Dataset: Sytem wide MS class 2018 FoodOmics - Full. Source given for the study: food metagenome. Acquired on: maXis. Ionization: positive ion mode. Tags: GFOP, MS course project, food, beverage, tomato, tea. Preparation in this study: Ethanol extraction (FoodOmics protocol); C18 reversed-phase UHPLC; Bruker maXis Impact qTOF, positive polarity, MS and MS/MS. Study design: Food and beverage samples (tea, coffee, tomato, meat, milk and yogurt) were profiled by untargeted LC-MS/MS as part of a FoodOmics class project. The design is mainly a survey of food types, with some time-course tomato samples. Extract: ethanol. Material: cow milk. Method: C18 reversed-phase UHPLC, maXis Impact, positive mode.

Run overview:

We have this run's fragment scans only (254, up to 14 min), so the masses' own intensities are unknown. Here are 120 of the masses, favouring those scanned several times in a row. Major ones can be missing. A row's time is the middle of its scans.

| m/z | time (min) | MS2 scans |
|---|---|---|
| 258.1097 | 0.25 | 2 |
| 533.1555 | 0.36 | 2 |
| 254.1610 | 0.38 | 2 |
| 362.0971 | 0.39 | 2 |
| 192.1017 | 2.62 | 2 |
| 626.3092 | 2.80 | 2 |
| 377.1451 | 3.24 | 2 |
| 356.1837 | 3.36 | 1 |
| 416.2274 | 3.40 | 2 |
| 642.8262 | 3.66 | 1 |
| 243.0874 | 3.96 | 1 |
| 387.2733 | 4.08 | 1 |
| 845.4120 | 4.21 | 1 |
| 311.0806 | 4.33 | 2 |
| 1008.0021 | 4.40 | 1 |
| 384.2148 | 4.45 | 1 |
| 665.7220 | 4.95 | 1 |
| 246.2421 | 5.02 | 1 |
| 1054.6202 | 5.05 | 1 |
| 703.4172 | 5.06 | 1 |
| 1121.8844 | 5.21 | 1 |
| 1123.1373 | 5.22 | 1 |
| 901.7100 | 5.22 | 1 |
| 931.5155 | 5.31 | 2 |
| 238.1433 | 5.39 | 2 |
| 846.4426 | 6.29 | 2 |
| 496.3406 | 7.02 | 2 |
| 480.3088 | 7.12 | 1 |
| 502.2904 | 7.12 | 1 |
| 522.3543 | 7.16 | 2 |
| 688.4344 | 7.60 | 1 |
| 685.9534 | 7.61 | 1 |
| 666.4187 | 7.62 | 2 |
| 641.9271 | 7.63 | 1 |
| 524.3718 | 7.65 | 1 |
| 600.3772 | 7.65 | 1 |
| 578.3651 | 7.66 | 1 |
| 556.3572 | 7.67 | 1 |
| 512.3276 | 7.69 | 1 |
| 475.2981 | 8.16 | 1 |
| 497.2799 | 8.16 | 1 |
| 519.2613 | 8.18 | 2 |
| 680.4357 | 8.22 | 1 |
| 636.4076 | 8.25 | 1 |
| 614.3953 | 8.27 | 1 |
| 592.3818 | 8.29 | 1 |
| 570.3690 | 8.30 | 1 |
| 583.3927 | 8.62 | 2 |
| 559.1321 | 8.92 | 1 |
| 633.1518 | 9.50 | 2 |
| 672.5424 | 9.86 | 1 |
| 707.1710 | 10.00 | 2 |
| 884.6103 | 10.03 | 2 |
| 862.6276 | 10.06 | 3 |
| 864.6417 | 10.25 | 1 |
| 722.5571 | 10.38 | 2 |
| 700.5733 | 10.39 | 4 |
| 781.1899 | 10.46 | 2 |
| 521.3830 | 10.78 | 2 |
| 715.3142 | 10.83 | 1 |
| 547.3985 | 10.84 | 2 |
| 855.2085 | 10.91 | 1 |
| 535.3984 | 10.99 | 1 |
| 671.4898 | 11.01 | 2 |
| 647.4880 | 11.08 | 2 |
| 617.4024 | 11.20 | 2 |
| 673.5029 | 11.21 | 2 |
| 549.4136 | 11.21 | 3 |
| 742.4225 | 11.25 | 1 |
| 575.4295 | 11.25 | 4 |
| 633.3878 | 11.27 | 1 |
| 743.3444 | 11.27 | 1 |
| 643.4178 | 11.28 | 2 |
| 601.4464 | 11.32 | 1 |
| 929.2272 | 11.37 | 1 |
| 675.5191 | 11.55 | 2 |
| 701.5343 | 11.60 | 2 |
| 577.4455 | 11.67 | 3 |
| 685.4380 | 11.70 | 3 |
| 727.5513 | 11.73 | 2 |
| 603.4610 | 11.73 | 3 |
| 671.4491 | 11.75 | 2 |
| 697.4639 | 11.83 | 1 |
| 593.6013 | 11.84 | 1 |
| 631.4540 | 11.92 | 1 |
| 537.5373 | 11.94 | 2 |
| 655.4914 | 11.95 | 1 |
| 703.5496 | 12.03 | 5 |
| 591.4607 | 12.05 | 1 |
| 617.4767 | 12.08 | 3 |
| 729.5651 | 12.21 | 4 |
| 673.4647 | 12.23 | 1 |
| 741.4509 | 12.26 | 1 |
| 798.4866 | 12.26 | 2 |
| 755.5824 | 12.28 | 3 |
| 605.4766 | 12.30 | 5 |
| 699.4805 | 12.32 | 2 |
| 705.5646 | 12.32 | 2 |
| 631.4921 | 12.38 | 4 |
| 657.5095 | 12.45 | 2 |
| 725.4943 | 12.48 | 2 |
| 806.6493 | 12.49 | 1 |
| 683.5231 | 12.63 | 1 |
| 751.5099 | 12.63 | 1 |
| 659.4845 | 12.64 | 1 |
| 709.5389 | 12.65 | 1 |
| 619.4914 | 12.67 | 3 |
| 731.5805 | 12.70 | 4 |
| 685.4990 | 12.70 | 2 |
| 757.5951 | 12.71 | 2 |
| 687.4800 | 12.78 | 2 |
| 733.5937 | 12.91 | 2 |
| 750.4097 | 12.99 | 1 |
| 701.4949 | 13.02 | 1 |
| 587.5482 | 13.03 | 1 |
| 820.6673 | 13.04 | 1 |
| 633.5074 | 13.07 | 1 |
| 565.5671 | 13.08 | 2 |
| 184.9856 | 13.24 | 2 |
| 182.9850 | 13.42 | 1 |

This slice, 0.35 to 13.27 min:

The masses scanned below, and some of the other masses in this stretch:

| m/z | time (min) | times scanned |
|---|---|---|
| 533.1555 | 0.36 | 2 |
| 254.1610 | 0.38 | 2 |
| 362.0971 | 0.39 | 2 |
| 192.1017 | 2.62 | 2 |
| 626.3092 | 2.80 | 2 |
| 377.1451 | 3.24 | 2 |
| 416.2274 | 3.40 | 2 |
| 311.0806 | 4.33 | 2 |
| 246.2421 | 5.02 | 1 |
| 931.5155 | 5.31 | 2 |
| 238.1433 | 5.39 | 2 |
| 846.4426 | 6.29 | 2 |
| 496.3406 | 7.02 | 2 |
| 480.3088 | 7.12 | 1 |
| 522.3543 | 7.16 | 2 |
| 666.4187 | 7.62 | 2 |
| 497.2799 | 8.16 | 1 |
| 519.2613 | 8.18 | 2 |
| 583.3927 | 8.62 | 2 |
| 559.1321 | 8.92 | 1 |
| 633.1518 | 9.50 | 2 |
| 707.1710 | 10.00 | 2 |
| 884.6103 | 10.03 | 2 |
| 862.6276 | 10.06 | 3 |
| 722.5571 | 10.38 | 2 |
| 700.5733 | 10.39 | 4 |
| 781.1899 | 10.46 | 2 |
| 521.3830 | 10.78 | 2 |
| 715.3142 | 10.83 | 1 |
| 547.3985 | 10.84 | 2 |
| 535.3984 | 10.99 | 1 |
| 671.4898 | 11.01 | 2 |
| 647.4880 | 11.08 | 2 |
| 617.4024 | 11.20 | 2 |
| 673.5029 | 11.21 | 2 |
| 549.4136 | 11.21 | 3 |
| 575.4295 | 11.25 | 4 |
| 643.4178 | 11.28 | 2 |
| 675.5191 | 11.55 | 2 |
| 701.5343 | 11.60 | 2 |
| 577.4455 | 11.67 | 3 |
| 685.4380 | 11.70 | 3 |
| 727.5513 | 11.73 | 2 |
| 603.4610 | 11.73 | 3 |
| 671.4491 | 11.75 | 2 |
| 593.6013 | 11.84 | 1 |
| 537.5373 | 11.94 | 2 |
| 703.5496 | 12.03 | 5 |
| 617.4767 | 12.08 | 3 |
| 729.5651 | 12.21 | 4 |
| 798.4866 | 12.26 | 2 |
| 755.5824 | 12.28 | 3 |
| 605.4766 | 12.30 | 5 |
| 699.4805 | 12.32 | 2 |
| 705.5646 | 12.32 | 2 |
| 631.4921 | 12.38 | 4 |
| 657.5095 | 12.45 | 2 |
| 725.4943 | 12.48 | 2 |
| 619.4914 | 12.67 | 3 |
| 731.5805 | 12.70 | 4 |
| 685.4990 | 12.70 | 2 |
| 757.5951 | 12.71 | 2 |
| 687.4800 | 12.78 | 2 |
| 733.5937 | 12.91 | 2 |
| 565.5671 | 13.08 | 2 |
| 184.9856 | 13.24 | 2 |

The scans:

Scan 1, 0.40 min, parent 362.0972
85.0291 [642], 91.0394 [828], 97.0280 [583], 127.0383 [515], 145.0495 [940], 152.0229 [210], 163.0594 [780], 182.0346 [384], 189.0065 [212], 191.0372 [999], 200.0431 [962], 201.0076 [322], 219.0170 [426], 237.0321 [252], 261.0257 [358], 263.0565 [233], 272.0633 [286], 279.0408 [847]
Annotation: Losses from the precursor: C6H10O5 to 200.0431, C6H12O6 to 182.0346. Low-mass fragments fit 91.0394 C3H7O3+, 85.0291 C4H5O2+.

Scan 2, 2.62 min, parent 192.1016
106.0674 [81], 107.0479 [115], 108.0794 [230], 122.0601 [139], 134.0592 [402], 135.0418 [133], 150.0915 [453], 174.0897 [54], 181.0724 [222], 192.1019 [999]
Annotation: Losses from the precursor: H2O to 174.0897, C2H2O to 150.0915. Ion formula C11H14NO2+; adduct and structure open. A better scan would help confirm this.

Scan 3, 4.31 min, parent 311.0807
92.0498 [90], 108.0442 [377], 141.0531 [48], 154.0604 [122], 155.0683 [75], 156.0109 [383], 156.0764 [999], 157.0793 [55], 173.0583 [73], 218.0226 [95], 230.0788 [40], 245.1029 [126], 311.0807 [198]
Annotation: Likely Sulfadimethoxine, COc1cc(NS(=O)(=O)c2ccc(N)cc2)nc(OC)n1 (C12H14N4O4S, [M+H]+). Class: Benzene and substituted derivatives.
Chance of each structure for C12H14N4O4S [M+H]+:
Sulfadimethoxine, COc1cc(NS(=O)(=O)c2ccc(N)cc2)nc(OC)n1 79%
sulphamoprine, COc1cc(OC)nc(NS(=O)(=O)c2ccc(N)cc2)n1 9%
Sulfadoxine, COc1ncnc(NS(=O)(=O)c2ccc(N)cc2)c1OC 5%
other 7%

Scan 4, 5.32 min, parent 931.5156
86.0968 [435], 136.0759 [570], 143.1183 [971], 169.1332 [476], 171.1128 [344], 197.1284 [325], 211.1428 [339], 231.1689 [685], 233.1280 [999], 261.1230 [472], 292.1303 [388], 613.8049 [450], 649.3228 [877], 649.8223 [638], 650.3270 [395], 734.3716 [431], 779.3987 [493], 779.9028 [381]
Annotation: Low-mass fragments fit 143.1183 C7H15N2O+, 136.0759 C8H10NO+, 86.0968 C5H12N+. Commonly read as 136.0759 (tyrosine immonium), 86.0968 (leucine or isoleucine immonium), though other structures fit.

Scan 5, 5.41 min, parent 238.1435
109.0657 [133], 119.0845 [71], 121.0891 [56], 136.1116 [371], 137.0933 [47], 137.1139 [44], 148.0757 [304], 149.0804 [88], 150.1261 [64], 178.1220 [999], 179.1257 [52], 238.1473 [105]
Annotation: Losses from the precursor: C2H4O2 to 178.1220. C13H20NO3+; most likely C13H19NO3 as [M+H]+. No structure assigned.

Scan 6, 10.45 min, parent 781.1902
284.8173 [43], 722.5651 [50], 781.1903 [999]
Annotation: Likely siloxane background ion. A better scan would help confirm this.

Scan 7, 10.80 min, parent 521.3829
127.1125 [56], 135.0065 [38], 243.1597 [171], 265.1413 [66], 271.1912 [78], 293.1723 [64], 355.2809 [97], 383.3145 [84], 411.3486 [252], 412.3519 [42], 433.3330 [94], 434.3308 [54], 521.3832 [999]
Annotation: Best ion formula, uncertain: C29H54NaO6+.

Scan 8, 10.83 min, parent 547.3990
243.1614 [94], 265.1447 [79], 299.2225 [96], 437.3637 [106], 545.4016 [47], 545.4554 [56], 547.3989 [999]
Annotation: Best ion formula, uncertain: C31H56NaO6+.

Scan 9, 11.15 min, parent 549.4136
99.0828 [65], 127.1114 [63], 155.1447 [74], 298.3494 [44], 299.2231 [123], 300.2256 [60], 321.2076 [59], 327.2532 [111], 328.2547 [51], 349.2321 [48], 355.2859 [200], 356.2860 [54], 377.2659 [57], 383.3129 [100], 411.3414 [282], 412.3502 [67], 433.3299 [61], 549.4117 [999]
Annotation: Ion formula C31H58NaO6+; adduct and structure open. Another ion of the same compound would help confirm this.

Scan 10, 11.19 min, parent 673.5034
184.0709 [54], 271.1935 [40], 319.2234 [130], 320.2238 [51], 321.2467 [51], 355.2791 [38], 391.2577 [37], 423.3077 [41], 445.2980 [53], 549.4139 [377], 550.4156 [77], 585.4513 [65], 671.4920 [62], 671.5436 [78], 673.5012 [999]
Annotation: Best ion formula, uncertain: C39H70NaO7+.

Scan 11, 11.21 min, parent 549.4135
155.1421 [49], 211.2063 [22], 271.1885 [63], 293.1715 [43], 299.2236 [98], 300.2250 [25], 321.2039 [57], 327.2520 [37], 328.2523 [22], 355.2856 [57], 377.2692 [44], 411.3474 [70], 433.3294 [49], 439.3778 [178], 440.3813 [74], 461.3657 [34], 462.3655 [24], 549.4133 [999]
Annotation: Best ion formula, uncertain: C31H58NaO6+.

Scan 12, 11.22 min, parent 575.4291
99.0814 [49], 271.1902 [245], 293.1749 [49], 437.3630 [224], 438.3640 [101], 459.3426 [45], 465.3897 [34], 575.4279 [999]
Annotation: Best ion formula, uncertain: C33H60NaO6+.

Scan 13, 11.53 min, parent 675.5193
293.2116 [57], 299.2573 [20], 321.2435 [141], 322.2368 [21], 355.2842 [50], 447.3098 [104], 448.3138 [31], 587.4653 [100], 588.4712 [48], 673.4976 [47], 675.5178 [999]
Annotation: Best ion formula, uncertain: C39H72NaO7+.

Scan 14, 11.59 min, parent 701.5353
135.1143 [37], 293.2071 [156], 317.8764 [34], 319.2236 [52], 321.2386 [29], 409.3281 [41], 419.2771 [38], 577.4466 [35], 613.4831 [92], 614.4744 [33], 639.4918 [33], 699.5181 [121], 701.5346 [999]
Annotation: Best ion formula, uncertain: C41H74NaO7+.

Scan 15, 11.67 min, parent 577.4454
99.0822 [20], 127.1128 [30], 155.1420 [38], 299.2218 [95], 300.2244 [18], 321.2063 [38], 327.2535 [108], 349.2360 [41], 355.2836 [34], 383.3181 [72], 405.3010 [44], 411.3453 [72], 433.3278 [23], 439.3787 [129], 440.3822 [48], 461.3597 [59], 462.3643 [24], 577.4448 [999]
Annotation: Best ion formula, uncertain: C33H62NaO6+.

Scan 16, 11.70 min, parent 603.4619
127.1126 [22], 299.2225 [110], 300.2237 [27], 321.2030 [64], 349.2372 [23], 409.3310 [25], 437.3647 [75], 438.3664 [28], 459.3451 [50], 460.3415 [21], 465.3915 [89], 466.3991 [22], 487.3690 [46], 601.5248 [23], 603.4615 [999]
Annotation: Fragment formulas: 459.3451 C27H48NaO4+, 437.3647 C27H49O4+, 349.2372 C21H33O4+, 321.2030 C17H30NaO4+, 299.2225 C17H31O4+, 127.1126 C8H15O+. Best ion formula, uncertain: C35H64NaO6+.

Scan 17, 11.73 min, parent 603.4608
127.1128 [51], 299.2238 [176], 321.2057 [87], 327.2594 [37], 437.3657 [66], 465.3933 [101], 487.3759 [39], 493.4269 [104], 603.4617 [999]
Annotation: Ion formula C35H64NaO6+; adduct and structure open. Class: Glycerolipids. A better scan would help confirm this.

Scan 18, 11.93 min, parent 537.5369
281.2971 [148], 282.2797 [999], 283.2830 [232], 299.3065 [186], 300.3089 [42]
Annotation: [M+H]+ of C34H68N2O2; a weak lead is N-[2-(hexadecanoylamino)ethyl]hexadecanamide, CCCCCCCCCCCCCCCC(=O)NCCNC(=O)CCCCCCCCCCCCCCC or something close to it.

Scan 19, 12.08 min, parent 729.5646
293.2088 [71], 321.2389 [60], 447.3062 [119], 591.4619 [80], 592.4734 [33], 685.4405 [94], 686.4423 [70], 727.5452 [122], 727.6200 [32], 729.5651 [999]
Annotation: Best ion formula, uncertain: C43H78NaO7+. A better scan would help confirm this.

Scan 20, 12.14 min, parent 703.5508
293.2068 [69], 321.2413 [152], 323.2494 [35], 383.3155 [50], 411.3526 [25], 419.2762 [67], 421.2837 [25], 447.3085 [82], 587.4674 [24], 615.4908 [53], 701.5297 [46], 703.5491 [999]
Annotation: Assigned ions: 587.4674 C35H64NaO5+, 447.3085 C25H44NaO5+, 419.2762 C23H40NaO5+, 383.3155 C23H43O4+, 293.2068 C16H30NaO3+. Best ion formula, uncertain: C41H76NaO7+.

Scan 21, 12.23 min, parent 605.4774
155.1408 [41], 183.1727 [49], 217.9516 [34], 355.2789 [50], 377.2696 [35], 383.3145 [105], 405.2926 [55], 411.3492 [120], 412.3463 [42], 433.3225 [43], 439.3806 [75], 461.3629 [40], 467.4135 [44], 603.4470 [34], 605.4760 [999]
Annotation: Ion formula C35H66NaO6+; adduct and structure open. A better scan would help confirm this.

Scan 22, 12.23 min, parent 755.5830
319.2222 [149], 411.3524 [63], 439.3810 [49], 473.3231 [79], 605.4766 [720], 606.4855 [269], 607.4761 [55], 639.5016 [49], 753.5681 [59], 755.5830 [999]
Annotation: Best ion formula, uncertain: C45H80NaO7+.

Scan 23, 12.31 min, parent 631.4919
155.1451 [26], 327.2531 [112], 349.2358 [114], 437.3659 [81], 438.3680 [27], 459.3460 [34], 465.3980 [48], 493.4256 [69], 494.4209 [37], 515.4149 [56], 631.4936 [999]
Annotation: Fragments: 493.4256 C31H57O4+, 459.3460 C27H48NaO4+, 327.2531 C19H35O4+. Best ion formula, uncertain: C37H68NaO6+.

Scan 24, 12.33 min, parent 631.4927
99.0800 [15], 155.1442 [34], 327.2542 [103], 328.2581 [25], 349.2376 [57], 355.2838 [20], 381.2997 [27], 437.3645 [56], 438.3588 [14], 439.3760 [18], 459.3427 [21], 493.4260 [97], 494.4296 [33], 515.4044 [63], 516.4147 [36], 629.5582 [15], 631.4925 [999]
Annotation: Best ion formula, uncertain: C37H68NaO6+.

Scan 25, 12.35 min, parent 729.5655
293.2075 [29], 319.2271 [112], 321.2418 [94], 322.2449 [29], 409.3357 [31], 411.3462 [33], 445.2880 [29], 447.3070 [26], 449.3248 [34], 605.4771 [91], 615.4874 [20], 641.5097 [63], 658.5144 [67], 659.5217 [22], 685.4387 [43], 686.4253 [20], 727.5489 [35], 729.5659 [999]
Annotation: Best ion formula, uncertain: C43H78NaO7+.

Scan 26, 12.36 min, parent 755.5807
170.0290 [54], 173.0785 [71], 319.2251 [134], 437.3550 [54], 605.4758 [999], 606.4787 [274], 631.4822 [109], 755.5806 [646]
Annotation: Best ion formula, uncertain: C45H80NaO7+.

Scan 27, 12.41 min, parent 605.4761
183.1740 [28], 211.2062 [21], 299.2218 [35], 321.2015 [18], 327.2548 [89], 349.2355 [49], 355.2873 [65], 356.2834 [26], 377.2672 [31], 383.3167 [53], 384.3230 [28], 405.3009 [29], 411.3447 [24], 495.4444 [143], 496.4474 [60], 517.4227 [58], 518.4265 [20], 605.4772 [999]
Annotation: Ion formula C35H66NaO6+; adduct and structure open.

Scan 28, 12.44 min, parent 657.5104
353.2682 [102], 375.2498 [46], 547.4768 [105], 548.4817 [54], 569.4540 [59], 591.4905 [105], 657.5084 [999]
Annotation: Ion formula C39H70NaO6+; adduct and structure open. A better scan would help confirm this.

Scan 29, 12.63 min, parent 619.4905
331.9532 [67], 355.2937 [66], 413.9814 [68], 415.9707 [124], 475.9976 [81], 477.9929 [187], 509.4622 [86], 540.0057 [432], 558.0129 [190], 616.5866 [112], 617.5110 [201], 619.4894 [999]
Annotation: Ion formula C36H68NaO6+; adduct and structure open. A better scan would help confirm this. Much of the strong signal is not assigned to this ion.

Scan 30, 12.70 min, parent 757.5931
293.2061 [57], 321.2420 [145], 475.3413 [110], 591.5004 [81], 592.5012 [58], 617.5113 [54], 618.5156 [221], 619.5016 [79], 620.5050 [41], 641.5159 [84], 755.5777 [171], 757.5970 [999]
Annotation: Assigned product ions: 591.5004 C37H67O5+, 321.2420 C20H33O3+. Best ion formula, uncertain: C45H82NaO7+.

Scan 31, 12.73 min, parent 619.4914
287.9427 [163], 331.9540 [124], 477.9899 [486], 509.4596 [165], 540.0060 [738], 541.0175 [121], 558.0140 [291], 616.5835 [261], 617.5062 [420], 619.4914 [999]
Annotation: Ion formula C36H68NaO6+; adduct and structure open. A better scan would help confirm this. Much of the strong signal is not assigned to this ion.

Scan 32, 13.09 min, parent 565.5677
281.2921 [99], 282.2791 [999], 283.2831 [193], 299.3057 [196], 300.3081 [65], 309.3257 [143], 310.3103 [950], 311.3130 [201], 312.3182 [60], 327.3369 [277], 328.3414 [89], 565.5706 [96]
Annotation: [M+H]+ of C36H72N2O2; probably N-[2-(hexadecanoylamino)ethyl]octadecanamide, CCCCCCCCCCCCCCCCCC(=O)NCCNC(=O)CCCCCCCCCCCCCCC or a near isomer.

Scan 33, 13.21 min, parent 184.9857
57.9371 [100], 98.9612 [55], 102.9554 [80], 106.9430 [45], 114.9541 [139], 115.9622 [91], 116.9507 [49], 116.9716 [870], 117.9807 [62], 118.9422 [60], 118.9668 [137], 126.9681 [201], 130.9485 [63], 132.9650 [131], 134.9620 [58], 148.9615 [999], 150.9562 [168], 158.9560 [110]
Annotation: Likely inorganic or metal-containing ion.

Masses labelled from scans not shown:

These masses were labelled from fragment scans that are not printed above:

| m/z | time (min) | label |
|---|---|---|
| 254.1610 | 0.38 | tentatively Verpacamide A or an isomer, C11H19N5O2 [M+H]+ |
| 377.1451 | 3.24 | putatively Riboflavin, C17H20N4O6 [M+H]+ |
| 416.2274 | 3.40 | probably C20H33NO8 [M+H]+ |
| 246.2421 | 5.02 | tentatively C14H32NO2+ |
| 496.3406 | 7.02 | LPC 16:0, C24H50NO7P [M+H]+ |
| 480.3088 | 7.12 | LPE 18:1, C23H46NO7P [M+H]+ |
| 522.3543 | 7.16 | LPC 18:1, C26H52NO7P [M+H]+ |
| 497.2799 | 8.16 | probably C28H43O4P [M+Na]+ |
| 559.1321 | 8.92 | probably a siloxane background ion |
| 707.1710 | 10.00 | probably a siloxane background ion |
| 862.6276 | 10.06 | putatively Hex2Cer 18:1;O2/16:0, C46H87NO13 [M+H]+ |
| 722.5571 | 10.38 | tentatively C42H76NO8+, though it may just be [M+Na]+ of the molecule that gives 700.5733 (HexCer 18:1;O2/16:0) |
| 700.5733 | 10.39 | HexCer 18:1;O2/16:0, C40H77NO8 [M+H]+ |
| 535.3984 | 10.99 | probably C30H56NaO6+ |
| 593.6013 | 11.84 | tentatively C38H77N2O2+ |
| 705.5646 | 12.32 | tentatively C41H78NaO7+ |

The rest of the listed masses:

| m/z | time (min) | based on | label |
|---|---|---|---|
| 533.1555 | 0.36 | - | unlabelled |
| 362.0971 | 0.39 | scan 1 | unlabelled |
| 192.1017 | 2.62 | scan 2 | probably C11H14NO2+ |
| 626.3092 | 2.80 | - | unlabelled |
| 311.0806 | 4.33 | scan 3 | likely Sulfadimethoxine, C12H14N4O4S [M+H]+, often an added standard |
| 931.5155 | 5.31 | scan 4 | unlabelled |
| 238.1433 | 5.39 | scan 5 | probably C13H19NO3 [M+H]+ |
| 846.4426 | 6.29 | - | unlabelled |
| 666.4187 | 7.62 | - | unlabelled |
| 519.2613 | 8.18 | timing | probably [M+2Na-H]+ of the molecule that gives 497.2799 (C28H43O4P) |
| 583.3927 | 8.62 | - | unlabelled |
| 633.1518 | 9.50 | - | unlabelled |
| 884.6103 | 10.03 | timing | probably [M+Na]+ of the molecule that gives 862.6276 (putatively Hex2Cer 18:1;O2/16:0) |
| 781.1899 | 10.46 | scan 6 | probably a siloxane background ion |
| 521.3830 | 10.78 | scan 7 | tentatively C29H54NaO6+ |
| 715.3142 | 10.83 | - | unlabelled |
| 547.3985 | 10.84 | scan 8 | tentatively C31H56NaO6+ |
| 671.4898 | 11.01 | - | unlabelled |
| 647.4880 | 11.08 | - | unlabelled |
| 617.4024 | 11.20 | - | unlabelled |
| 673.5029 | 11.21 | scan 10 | tentatively C39H70NaO7+ |
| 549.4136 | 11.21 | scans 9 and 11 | probably C31H58NaO6+ |
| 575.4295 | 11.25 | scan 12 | tentatively C33H60NaO6+ |
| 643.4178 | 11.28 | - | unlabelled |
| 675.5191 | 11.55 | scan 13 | tentatively C39H72NaO7+ |
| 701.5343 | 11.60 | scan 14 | tentatively C41H74NaO7+ |
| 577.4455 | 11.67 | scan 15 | tentatively C33H62NaO6+ |
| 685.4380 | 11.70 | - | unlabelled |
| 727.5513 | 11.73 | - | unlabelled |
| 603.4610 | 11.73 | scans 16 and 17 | tentatively C35H64NaO6+ |
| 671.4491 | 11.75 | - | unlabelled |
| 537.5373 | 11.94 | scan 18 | tentatively N-[2-(hexadecanoylamino)ethyl]hexadecanamide or an isomer, C34H68N2O2 [M+H]+, usually a lab contaminant |
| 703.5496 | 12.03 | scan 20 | tentatively C41H76NaO7+ |
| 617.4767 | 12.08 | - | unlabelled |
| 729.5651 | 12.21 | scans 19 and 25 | tentatively C43H78NaO7+ |
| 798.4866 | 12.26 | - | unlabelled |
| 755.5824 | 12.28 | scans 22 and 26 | tentatively C45H80NaO7+ |
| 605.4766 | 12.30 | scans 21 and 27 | probably C35H66NaO6+ |
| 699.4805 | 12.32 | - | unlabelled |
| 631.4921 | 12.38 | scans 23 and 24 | tentatively C37H68NaO6+ |
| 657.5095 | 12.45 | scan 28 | probably C39H70NaO6+ |
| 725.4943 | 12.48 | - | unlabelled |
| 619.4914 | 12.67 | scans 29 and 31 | probably C36H68NaO6+ (the spectrum may be mixed) |
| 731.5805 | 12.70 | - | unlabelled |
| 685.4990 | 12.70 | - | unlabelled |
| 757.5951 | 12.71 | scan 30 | tentatively C45H82NaO7+ |
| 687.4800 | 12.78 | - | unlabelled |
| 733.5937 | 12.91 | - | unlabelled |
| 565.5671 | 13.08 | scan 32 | likely N-[2-(hexadecanoylamino)ethyl]octadecanamide or an isomer, C36H72N2O2 [M+H]+, usually a lab contaminant |
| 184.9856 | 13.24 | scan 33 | probably an inorganic or metal-containing ion |

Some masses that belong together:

- At 8.16 min, 2 masses probably come from one molecule, C28H43O4P: 497.2799 [M+Na]+ and 519.2613 [M+2Na-H]+.
- At 10.06 min, 2 masses probably come from one molecule, putatively Hex2Cer 18:1;O2/16:0 (C46H87NO13): 862.6276 [M+H]+ and 884.6103 [M+Na]+.